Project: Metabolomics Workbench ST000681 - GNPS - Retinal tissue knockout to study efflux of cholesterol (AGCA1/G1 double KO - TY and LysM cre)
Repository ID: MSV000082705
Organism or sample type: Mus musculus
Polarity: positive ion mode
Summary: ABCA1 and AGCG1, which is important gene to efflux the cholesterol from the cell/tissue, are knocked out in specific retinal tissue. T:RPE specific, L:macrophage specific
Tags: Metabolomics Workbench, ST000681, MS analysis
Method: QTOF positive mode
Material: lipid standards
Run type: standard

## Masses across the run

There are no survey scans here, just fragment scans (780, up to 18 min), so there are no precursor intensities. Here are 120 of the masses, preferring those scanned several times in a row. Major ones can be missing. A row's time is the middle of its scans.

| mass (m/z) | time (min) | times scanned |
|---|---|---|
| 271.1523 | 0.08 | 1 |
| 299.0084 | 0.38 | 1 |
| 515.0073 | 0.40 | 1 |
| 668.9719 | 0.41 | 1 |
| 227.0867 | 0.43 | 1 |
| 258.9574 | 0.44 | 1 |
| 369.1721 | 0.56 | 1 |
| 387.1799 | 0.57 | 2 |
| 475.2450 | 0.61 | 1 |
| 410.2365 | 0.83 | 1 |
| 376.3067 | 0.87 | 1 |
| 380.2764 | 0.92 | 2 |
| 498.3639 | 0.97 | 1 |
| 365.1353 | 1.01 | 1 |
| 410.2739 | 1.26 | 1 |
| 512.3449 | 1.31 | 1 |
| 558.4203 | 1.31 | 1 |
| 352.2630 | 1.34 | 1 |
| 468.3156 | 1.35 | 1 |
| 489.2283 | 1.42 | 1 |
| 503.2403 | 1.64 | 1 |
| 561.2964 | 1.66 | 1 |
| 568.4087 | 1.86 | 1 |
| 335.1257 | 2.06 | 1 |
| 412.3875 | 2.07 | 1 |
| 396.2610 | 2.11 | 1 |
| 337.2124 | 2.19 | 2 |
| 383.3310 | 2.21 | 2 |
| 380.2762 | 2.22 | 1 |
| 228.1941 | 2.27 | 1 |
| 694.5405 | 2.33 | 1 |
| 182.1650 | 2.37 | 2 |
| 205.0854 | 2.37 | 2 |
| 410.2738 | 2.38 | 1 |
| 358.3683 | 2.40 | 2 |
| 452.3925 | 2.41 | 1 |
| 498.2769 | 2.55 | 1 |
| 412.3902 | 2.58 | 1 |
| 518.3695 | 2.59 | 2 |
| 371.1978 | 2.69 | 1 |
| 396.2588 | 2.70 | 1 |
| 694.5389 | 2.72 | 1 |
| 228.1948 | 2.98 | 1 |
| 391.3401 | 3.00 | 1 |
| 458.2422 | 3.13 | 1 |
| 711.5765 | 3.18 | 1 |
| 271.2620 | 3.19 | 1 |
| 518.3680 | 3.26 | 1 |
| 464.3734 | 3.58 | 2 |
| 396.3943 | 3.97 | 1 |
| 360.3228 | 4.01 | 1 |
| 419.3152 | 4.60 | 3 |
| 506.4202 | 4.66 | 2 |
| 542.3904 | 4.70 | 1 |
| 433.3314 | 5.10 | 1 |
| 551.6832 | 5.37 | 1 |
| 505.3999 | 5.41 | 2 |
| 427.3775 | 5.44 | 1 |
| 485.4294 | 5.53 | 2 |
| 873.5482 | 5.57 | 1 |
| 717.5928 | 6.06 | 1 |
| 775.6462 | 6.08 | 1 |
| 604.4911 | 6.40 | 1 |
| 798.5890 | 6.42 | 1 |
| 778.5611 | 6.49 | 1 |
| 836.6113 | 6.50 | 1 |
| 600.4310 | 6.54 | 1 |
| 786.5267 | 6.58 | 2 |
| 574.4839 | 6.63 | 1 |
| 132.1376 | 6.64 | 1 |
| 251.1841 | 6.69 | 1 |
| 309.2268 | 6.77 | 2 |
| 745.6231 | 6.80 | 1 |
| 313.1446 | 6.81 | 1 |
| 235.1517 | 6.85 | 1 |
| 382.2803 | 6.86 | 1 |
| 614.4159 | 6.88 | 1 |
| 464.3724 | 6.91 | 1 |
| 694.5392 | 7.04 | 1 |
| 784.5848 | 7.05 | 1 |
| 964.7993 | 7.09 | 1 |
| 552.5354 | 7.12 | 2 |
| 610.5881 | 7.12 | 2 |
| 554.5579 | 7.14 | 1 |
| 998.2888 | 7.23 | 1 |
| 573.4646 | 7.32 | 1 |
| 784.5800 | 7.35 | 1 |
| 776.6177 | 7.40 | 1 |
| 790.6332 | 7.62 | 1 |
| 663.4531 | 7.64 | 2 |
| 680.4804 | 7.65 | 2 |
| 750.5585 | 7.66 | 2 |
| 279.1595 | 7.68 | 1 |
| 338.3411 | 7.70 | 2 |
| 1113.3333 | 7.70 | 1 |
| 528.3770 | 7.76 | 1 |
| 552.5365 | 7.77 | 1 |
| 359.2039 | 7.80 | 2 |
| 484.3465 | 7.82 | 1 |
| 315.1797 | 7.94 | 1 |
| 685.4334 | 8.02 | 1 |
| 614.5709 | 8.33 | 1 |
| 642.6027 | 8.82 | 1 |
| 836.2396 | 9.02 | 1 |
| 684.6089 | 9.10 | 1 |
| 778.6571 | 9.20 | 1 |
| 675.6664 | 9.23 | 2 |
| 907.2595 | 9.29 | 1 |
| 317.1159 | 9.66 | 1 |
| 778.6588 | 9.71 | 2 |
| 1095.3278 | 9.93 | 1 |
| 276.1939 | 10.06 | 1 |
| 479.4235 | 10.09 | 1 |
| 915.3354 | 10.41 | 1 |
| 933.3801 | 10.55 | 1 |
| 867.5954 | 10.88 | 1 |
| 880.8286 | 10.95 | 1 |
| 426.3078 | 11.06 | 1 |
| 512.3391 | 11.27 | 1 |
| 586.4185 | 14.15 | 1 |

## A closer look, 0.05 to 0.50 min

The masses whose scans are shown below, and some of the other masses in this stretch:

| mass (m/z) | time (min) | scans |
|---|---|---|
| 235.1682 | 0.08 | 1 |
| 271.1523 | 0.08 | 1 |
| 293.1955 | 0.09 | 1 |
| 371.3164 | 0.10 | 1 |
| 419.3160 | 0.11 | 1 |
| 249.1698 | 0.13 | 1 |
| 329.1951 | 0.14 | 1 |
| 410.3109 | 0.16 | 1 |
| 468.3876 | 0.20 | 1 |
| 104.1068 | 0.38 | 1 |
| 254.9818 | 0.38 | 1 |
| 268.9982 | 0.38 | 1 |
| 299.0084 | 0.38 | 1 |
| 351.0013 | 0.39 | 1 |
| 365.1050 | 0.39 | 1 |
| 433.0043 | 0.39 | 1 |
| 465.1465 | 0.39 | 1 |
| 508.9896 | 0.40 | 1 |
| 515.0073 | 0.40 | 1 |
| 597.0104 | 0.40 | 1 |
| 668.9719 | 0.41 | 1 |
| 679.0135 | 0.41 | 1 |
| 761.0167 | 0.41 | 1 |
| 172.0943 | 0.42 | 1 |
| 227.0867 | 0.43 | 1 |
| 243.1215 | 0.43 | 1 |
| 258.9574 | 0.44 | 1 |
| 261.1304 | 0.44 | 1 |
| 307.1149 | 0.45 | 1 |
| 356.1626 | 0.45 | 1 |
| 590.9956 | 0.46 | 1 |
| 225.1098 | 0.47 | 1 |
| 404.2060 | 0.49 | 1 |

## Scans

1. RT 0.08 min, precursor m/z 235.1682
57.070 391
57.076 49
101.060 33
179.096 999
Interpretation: Ion formula C15H23O2+; adduct and structure open. A better scan would help confirm this.

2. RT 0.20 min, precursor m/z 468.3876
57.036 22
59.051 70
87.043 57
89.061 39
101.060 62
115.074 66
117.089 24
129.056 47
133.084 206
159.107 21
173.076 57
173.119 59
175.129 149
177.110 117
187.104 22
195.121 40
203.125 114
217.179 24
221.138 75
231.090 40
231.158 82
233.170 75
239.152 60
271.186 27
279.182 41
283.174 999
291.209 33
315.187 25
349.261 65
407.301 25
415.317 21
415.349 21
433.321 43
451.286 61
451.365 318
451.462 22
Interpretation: Best ion formula, uncertain: C24H54NO7+. Estimated probability 0.58.
Structure candidates for C24H50O7 [M+NH4]+, most likely first: 0.43 Hexaethylene glycol monododecyl ether, CCCCCCCCCCCCOCCOCCOCCOCCOCCOCCO; 0.57 none of these
Peak formulas, by exact mass: 451.365 C24H51O7+ (NH3 lost); 283.174 C12H27O7+; 231.158 C12H23O4+; 195.121 C8H19O5+; 115.074 C6H11O2+; 101.060 C5H9O2+; 87.043 C4H7O2+

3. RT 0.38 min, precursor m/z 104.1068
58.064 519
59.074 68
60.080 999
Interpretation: Mass differences fit C2H6O to 58.064. Tentative formulas, best first: C5H14NO+ 0.58. Under C5H14NO+: fragment formulas: 60.080 C3H10N+, 58.064 C3H8N+. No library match.

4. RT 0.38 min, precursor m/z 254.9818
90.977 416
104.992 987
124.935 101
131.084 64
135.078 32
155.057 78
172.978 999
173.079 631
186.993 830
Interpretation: Probably not a sample metabolite as such: salt cluster ion, C5H7O6Na4+. Estimated probability 0.97.

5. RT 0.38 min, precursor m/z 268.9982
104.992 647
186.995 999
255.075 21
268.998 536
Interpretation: Probably not a sample metabolite as such: salt cluster ion, C6H9O6Na4+. A better scan would help confirm this. Estimated probability 0.95.

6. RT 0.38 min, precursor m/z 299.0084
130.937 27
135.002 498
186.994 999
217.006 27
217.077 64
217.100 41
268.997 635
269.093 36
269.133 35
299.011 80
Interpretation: Mass differences fit CH2O to 268.997. Tentative formulas, best first: C12H12ClN2OS2+ 0.11; C7H12N2O7PS+ 0.10. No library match.

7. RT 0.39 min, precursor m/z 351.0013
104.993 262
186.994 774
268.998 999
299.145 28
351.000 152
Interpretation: Probably not a sample metabolite as such: salt cluster ion, C8H12O8Na5+. Estimated probability 0.88.

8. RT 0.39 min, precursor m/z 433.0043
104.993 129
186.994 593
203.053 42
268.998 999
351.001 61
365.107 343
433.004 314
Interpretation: Probably not a sample metabolite as such: salt cluster ion, C10H15O10Na6+. Estimated probability 0.83.

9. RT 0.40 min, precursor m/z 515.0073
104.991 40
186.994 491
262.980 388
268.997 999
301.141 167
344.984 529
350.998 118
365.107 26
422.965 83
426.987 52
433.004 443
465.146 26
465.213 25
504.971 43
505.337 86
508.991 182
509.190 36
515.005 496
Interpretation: Probably not a sample metabolite as such: salt cluster ion, C12H18O12Na7+. A better scan would help confirm this. Estimated probability 0.90.

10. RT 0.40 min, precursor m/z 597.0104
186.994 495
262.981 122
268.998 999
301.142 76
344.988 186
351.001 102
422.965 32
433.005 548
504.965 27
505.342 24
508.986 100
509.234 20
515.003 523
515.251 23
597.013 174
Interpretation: Probably not a sample metabolite as such: salt cluster ion, C14H21O14Na8+. Estimated probability 0.87.

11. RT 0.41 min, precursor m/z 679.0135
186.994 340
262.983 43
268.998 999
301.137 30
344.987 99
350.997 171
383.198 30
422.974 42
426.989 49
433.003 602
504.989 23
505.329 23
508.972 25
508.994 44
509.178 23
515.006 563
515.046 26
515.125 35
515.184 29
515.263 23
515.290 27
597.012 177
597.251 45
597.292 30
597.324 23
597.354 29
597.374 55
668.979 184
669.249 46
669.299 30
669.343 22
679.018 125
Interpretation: Probably not a sample metabolite as such: salt cluster ion, C16H24O16Na9+. Estimated probability 0.87.

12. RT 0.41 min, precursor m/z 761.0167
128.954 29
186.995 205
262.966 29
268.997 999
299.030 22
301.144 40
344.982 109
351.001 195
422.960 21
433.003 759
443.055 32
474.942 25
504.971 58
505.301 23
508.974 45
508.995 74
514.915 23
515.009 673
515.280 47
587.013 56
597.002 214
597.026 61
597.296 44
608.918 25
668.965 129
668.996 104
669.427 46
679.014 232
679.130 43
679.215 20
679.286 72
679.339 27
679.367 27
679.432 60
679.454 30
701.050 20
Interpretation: Probably not a sample metabolite as such: salt cluster ion, C18H27O18Na10+. Estimated probability 0.86.

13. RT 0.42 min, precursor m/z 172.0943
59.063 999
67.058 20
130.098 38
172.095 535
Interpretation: Best ion formula, uncertain: C6H15NNaO3+. Another ion of the same compound would help confirm this. Much of the strong signal is not assigned to this ion.

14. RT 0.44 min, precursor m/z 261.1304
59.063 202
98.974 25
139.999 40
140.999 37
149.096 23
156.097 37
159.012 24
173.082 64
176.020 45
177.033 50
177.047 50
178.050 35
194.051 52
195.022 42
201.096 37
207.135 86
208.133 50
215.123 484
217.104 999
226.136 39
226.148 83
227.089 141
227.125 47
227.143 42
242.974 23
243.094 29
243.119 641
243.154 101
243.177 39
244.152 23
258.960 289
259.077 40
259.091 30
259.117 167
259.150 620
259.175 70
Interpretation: Mass differences fit H2O to 243.119, CH2O2 to 215.123. Formula: undetermined. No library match.

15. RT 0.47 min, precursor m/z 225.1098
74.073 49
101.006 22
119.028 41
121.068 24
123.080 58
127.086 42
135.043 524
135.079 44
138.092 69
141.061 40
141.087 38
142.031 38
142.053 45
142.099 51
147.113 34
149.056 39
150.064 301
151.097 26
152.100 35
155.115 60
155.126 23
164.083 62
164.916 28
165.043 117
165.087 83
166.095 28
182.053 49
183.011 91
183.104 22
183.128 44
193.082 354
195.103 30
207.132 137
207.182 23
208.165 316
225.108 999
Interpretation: Best ion formula, uncertain: C10H18NaO4+.

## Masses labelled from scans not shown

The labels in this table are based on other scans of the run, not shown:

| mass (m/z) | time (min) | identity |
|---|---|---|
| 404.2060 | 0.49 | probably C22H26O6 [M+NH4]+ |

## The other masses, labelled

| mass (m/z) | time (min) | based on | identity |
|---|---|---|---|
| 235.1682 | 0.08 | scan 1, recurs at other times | probably C15H23O2+ (perhaps background, or a peak's tail) |
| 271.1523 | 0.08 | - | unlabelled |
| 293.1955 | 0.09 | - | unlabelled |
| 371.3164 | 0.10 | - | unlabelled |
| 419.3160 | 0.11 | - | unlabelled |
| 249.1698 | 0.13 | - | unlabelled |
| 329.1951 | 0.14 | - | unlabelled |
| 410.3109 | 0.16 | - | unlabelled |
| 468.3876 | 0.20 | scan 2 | tentatively C24H54NO7+ |
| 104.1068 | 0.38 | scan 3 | unlabelled |
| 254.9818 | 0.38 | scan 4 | probably a salt cluster ion |
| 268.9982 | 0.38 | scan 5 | probably a salt cluster ion |
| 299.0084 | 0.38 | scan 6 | unlabelled |
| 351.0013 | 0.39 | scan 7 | probably a salt cluster ion |
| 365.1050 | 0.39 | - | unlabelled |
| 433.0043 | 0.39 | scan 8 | probably a salt cluster ion |
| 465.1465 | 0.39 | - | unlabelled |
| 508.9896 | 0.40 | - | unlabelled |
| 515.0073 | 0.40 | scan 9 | probably a salt cluster ion |
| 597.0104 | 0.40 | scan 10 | probably a salt cluster ion |
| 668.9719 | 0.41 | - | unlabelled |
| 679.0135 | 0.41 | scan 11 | probably a salt cluster ion |
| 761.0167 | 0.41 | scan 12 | probably a salt cluster ion |
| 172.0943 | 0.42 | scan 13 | tentatively C6H15NNaO3+ (the spectrum may be mixed) |
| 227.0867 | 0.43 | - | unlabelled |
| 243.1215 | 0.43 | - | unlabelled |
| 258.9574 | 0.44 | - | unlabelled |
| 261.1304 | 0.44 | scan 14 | unlabelled |
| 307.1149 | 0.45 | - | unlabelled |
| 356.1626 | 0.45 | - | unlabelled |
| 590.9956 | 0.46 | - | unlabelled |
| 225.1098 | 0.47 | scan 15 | tentatively C10H18NaO4+ |